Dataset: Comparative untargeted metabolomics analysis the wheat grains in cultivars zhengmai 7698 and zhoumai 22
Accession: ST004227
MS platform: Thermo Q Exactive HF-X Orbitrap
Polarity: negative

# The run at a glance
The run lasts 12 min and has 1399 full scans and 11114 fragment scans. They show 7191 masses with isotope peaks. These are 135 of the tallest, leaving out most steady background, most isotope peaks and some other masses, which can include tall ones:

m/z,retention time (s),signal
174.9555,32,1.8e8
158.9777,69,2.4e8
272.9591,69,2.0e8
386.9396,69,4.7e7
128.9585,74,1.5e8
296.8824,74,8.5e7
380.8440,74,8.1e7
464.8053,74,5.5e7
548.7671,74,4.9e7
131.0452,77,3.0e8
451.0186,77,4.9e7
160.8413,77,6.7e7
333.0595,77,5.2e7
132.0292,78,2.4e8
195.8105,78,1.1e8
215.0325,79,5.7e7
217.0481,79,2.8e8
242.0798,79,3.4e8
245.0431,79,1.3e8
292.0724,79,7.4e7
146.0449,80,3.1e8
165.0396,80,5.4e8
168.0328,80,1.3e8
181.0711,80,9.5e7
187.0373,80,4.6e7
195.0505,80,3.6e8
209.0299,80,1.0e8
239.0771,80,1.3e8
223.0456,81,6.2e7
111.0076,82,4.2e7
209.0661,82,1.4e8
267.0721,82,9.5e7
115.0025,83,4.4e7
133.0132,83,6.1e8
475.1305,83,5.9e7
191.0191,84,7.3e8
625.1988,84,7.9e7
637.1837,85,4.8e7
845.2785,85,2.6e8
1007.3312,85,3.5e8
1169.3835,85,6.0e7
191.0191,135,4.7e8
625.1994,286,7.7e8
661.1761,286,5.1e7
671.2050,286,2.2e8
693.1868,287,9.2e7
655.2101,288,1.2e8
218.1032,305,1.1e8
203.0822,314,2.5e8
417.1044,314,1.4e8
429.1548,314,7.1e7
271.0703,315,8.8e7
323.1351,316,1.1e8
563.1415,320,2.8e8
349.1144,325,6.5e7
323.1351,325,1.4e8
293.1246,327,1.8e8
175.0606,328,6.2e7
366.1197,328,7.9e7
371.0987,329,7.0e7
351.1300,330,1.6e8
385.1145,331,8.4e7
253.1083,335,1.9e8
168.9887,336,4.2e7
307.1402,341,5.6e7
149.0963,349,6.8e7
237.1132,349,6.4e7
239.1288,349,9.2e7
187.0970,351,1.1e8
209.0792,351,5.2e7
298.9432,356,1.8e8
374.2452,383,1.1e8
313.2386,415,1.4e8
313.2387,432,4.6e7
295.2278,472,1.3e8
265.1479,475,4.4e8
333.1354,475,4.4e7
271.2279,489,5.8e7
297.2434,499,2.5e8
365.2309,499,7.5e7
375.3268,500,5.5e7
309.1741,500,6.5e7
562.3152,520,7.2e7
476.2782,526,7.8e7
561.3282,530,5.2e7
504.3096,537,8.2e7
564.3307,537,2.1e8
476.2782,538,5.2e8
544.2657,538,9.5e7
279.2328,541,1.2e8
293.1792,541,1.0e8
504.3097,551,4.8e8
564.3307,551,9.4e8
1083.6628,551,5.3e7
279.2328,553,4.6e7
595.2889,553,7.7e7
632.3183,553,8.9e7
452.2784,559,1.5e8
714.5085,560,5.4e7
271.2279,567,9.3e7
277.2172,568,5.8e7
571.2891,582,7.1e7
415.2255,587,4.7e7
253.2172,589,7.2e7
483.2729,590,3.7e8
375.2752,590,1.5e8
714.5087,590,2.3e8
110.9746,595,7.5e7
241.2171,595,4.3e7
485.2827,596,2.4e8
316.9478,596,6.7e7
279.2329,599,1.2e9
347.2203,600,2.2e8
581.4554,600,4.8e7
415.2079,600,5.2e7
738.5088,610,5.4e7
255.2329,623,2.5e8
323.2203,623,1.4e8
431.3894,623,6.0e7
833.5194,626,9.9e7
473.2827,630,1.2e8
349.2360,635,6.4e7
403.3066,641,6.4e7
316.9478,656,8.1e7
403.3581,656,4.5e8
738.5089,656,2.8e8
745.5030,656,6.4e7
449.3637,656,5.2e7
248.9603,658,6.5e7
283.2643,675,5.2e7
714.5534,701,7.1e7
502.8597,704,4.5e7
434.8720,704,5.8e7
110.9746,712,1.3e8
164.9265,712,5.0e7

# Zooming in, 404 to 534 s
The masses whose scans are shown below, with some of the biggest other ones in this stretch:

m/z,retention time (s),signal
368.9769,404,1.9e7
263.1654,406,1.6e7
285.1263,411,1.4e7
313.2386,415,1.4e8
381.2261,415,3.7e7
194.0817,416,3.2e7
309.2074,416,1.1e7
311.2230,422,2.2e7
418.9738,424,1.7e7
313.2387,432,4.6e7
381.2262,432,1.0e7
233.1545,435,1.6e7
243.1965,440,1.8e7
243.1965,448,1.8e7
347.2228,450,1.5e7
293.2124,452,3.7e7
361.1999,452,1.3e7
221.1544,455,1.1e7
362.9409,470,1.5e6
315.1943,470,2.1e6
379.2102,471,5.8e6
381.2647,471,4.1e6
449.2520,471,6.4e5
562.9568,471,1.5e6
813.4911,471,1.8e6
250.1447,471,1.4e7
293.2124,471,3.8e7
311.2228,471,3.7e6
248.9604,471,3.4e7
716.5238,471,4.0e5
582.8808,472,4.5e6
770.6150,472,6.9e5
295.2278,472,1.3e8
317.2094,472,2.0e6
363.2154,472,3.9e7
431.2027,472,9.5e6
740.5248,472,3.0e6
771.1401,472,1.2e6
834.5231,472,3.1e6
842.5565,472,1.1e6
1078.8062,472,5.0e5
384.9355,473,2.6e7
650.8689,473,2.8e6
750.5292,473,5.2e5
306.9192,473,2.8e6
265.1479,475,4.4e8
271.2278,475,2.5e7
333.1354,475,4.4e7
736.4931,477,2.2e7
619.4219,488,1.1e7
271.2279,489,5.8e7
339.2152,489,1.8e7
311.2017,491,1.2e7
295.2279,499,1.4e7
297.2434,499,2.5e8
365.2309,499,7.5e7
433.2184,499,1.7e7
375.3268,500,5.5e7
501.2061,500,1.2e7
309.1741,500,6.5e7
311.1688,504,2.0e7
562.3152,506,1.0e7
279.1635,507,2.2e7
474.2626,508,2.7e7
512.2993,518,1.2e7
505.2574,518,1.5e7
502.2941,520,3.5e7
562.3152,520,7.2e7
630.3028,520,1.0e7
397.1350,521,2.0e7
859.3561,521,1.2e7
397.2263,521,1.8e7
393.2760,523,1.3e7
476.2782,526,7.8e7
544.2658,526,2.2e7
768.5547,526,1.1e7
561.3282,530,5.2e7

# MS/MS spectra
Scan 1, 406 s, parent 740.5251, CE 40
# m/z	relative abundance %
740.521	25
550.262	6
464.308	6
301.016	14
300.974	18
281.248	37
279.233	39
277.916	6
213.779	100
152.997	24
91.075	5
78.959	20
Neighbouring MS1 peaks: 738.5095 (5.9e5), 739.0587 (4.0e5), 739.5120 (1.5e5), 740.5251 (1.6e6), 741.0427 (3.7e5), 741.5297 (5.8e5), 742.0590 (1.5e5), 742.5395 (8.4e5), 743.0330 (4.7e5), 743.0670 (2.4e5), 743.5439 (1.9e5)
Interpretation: Ion formula probably C41H75NO8P-.

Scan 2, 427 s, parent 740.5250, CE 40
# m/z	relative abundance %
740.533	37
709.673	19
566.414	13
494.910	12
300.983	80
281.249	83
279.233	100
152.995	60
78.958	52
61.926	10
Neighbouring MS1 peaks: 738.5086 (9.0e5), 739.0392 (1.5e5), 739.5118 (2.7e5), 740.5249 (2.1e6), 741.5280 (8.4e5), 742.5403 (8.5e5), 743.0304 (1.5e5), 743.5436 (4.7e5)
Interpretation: Ion formula C41H75NO8P-; adduct and structure open.

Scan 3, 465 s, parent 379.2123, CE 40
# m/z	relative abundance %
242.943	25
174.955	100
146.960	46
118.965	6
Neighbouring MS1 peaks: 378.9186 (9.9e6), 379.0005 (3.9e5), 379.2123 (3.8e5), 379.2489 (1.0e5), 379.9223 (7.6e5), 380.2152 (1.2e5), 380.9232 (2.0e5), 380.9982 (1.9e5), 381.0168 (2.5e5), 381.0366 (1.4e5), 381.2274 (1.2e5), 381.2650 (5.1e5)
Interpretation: Ion formula probably C21H31O6-. This ion alone may not settle the call. Much of the strong signal is not assigned to this ion. The spectrum may be mixed.

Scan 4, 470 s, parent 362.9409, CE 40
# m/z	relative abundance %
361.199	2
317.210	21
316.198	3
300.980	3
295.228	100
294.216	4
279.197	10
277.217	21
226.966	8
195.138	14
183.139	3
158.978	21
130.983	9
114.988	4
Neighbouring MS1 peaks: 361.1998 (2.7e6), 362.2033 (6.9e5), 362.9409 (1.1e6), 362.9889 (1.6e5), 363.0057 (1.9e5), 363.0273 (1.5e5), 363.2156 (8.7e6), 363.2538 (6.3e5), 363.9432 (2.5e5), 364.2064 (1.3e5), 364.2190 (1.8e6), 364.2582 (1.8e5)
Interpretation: Reads as inorganic or metal-containing ion. This scan alone may not settle the call. The spectrum may be mixed.

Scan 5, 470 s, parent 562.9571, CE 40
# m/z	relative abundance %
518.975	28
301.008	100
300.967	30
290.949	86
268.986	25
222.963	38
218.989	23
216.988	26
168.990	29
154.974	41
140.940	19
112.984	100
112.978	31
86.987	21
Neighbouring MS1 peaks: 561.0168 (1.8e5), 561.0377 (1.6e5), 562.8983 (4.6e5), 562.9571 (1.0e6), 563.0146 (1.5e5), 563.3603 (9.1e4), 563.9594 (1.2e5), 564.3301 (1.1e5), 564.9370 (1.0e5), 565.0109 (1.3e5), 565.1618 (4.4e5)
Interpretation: Reads as inorganic or metal-containing ion. This scan alone may not settle the call.

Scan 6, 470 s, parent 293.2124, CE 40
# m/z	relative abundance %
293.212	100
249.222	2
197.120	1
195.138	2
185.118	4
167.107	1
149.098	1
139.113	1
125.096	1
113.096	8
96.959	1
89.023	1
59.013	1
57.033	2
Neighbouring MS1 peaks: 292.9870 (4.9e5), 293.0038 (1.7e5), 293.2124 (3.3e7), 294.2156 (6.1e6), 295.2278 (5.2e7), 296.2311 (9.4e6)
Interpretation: Tentative: FA 18:3;O (C18H30O3, [M-H]-). Class: fatty acid.

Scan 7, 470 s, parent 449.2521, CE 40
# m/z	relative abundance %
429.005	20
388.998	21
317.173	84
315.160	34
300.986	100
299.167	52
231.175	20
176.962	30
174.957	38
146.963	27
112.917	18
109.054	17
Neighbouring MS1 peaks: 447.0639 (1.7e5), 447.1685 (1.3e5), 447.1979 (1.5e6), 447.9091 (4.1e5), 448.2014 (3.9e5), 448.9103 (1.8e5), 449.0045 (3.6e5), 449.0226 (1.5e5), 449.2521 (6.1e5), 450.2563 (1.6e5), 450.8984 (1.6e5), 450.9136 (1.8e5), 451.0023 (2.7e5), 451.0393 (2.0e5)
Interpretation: Ion formula probably C23H38NaO7-. This ion alone may not settle the call. Much of the strong signal is not assigned to this ion. The spectrum may be mixed.

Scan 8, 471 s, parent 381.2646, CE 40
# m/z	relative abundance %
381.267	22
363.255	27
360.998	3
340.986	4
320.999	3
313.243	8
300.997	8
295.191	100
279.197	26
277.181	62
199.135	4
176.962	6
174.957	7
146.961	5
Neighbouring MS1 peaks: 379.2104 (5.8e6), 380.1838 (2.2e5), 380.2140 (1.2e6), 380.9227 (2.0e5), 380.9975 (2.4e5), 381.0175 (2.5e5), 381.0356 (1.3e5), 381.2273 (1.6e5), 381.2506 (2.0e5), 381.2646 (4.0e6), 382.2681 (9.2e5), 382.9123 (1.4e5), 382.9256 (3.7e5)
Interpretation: Ion formula C22H37O5-; adduct and structure open. This scan alone may not settle the call.

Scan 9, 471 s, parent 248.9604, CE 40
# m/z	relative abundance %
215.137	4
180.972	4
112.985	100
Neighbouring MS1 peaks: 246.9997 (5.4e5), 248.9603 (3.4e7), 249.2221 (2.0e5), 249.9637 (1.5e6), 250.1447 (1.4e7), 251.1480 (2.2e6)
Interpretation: Likely salt cluster ion: C4O4F6Na-.

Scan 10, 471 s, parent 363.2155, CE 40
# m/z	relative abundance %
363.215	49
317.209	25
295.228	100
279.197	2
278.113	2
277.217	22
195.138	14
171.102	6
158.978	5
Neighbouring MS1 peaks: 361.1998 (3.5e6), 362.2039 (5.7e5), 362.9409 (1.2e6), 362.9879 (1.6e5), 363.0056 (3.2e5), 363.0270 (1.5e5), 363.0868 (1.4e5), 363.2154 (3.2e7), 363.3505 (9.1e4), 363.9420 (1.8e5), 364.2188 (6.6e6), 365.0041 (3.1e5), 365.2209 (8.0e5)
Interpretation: Ion formula C19H32NaO5-; adduct and structure open. This ion alone may not settle the call.

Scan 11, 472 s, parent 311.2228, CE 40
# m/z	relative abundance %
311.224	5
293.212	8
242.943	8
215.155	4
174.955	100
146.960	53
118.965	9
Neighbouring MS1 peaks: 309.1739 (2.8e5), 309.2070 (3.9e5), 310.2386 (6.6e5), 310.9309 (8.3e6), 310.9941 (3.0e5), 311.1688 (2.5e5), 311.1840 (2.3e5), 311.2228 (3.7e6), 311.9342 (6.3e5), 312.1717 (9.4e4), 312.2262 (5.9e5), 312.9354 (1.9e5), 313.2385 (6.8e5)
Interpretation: Ion formula C18H31O4-; adduct and structure open. This ion alone may not settle the call. Much of the strong signal is not assigned to this ion. The spectrum may be mixed.

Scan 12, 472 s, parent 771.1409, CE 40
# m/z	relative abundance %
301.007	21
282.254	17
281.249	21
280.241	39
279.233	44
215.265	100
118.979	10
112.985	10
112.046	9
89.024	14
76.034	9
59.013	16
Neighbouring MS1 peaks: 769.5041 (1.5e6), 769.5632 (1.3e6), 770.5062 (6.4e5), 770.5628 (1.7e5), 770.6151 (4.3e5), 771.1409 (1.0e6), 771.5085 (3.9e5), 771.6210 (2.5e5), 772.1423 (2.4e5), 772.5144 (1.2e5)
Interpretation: Unassigned. The spectrum may be mixed.

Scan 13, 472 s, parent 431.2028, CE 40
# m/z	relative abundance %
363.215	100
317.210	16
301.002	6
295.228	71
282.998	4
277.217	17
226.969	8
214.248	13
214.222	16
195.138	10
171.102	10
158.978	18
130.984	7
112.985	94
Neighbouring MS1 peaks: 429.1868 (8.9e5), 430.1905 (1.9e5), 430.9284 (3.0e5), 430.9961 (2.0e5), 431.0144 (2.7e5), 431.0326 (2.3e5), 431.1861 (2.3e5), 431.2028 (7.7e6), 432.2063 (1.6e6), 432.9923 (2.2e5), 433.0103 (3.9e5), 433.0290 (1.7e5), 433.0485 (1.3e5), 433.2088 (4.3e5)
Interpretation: Likely magnesium adduct ion: MgC15H36N2O8Cl-.

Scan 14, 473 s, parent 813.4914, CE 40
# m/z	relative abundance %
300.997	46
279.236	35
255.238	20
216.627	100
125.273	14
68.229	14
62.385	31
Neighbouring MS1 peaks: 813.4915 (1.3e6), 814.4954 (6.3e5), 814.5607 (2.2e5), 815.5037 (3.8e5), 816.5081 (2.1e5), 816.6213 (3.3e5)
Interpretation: Ion formula probably C43H74O12P-. This ion alone may not settle the call. Much of the strong signal is not assigned to this ion.

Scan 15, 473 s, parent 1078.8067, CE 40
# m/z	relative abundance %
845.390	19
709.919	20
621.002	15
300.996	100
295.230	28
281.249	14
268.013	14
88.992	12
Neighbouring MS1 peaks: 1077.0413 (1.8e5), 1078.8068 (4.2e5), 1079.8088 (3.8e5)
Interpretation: Ion formula probably C62H113NO11P-.

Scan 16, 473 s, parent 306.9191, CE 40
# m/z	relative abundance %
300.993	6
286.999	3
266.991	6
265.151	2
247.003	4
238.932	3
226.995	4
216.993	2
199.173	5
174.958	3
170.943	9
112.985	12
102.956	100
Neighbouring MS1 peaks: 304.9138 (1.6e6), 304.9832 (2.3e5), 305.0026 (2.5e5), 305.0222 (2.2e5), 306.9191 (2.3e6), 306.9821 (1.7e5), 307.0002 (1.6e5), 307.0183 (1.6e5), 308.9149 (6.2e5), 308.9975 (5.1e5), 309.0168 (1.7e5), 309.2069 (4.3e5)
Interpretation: Reads as inorganic or metal-containing ion.

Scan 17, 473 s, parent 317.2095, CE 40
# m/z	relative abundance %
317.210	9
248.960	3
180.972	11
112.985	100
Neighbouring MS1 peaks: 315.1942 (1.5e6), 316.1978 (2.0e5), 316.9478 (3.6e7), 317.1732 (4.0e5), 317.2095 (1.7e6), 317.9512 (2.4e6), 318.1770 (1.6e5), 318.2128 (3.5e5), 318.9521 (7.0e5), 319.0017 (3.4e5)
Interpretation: Ion formula probably C18H30NaO3-. This ion alone may not settle the call. Much of the strong signal is not assigned to this ion. The spectrum may be mixed.

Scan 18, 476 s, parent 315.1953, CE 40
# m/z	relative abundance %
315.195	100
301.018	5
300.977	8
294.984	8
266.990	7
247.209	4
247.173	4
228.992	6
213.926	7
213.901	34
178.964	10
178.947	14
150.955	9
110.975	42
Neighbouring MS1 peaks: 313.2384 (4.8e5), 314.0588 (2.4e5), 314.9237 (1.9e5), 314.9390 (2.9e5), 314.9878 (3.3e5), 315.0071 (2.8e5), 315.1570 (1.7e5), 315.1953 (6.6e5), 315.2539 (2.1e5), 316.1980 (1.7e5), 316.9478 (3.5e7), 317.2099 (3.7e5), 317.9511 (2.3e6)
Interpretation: Elutes with scan 6, and together they fit one molecule, C18H30O3, as [M-H]- there and [M+Na-2H]- here. From this scan alone: Ion formula probably C20H27O3-. This scan alone may not settle the call. The spectrum may be mixed.

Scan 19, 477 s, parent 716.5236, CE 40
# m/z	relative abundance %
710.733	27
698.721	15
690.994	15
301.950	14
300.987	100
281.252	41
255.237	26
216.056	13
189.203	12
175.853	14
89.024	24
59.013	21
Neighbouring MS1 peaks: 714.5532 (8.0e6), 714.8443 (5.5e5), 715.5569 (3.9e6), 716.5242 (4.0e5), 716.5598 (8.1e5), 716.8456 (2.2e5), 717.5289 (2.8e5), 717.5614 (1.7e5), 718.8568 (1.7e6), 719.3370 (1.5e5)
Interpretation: Ion formula probably C39H75NO8P-. The spectrum may be mixed.

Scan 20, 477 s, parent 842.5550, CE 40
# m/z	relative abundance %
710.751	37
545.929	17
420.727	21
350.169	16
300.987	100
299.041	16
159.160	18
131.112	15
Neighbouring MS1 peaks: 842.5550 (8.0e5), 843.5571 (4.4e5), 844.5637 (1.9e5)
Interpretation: Ion formula probably C45H81NO11P-.

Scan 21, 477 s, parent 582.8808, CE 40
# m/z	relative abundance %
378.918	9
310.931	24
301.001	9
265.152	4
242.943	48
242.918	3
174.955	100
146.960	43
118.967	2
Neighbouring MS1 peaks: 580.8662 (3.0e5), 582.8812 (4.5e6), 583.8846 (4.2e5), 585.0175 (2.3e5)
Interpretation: Reads as inorganic or metal-containing ion.

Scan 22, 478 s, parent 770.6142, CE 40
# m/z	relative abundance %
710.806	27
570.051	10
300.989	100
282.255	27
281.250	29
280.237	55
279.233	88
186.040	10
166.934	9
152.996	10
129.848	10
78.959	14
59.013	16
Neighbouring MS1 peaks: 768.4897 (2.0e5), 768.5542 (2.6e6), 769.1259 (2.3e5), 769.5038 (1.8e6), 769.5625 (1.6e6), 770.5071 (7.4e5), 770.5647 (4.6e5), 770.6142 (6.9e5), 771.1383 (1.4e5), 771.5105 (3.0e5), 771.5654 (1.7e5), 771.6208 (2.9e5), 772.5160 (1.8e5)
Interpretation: Ion formula probably C44H84NO9-. This scan alone may not settle the call. The spectrum may be mixed.

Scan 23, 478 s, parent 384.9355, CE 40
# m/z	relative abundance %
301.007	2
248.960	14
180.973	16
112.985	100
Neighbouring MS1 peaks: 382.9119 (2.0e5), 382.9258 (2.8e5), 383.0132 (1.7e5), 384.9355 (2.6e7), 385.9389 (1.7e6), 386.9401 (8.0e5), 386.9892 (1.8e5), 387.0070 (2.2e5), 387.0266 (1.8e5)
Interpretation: Likely salt cluster ion: C6O6F9Na2-.

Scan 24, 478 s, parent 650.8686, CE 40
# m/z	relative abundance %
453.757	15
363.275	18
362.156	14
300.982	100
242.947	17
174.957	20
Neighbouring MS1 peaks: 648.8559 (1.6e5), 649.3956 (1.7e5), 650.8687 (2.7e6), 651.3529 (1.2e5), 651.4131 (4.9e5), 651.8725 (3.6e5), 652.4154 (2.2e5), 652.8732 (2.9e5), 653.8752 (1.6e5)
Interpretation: Reads as inorganic or metal-containing ion.

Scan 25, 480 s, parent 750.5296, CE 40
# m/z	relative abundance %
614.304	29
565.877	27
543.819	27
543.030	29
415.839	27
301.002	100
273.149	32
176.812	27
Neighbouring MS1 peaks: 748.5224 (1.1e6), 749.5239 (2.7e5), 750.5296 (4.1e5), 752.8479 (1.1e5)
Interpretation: C39H77NO10P-; most likely C37H74NO8P as [M+CH3COO]-. No structure assigned. Much of the strong signal is not assigned to this ion.

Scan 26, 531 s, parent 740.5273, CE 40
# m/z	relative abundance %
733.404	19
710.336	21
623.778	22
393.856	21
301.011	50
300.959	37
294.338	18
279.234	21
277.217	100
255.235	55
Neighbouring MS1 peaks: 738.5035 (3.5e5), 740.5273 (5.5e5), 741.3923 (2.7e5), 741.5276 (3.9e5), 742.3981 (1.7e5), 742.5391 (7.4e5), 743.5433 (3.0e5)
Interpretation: Ion formula C41H75NO8P-; adduct and structure open. This scan alone may not settle the call.

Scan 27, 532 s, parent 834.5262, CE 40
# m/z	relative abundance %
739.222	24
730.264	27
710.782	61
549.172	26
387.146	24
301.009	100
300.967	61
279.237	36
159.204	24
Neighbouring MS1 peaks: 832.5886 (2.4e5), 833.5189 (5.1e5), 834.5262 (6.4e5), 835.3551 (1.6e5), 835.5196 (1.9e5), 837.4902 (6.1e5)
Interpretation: Ion formula probably C43H78O13P-. What was isolated is the M+1 isotope of that ion.

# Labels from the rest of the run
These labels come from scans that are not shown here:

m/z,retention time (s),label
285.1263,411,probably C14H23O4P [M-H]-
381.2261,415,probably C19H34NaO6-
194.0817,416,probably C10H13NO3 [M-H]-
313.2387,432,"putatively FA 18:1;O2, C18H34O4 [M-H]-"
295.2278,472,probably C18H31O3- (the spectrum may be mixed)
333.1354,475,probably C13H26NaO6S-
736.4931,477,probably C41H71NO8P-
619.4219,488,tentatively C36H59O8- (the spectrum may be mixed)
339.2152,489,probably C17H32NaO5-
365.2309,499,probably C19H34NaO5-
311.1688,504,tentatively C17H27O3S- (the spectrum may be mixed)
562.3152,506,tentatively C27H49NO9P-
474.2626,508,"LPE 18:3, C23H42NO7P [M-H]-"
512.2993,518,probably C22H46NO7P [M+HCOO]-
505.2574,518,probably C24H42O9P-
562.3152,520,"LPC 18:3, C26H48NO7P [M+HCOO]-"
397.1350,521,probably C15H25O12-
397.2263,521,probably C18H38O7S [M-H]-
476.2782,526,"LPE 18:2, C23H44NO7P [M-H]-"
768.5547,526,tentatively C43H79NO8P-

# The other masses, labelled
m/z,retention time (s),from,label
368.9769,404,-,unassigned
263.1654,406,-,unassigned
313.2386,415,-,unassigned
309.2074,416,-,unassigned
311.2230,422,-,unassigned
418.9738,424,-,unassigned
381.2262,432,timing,probably [M-H+HCOONa]- of the molecule that gives 313.2387 (putatively FA 18:1;O2)
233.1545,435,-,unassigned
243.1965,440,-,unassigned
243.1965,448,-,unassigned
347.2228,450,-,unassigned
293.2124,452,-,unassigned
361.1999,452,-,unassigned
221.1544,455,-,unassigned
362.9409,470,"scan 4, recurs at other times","probably an inorganic or metal-containing ion (perhaps background, or a peak's tail)"
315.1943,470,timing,probably [M+Na-2H]- of the molecule that gives 293.2124 (tentatively FA 18:3;O or an isomer)
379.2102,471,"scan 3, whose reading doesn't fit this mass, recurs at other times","unassigned (perhaps background, or a peak's tail)"
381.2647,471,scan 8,probably C22H37O5-
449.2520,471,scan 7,tentatively C23H38NaO7- (the spectrum may be mixed)
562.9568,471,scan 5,probably an inorganic or metal-containing ion
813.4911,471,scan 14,tentatively C43H74O12P- (the spectrum may be mixed)
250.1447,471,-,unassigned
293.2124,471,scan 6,"tentatively FA 18:3;O or an isomer, C18H30O3 [M-H]-"
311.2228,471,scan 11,probably C18H31O4- (the spectrum may be mixed)
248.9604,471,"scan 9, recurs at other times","probably a salt cluster ion (perhaps background, or a peak's tail)"
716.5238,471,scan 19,tentatively C39H75NO8P- (the spectrum may be mixed)
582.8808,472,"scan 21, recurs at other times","probably an inorganic or metal-containing ion (perhaps background, or a peak's tail)"
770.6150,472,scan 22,tentatively C44H84NO9- (the spectrum may be mixed)
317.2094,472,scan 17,tentatively C18H30NaO3- (the spectrum may be mixed)
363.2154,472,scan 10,probably C19H32NaO5-
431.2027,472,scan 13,probably a magnesium adduct ion
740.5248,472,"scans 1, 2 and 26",tentatively C41H75NO8P-
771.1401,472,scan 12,unassigned
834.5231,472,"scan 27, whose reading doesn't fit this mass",unassigned
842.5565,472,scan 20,tentatively C45H81NO11P-
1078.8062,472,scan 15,tentatively C62H113NO11P-
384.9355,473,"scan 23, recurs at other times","probably a salt cluster ion (perhaps background, or a peak's tail)"
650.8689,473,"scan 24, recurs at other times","probably an inorganic or metal-containing ion (perhaps background, or a peak's tail)"
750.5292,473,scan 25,probably C37H74NO8P [M+CH3COO]- (the spectrum may be mixed)
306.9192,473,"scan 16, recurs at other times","probably an inorganic or metal-containing ion (perhaps background, or a peak's tail)"
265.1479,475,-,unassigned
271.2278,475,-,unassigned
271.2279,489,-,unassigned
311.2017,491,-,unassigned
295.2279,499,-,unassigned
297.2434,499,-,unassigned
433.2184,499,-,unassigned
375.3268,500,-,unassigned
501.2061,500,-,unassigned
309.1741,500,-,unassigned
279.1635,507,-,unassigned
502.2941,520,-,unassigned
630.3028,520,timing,probably [M+HCOO+HCOONa]- of the molecule that gives 562.3152 (LPC 18:3)
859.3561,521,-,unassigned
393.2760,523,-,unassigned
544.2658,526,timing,probably [M-H+HCOONa]- of the molecule that gives 476.2782 (LPE 18:2)
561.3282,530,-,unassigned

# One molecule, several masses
- At 432 s, 2 masses probably come from one molecule, putatively FA 18:1;O2 (C18H34O4): 313.2387 [M-H]- and 381.2262 [M-H+HCOONa]-.
- At 471 s, 2 masses probably come from one molecule, tentatively FA 18:3;O or an isomer (C18H30O3): 293.2124 [M-H]- and 315.1943 [M+Na-2H]-.
- At 520 s, 2 masses probably come from one molecule, LPC 18:3 (C26H48NO7P): 562.3152 [M+HCOO]- and 630.3028 [M+HCOO+HCOONa]-.
- At 526 s, 2 masses probably come from one molecule, LPE 18:2 (C23H44NO7P): 476.2782 [M-H]- and 544.2658 [M-H+HCOONa]-.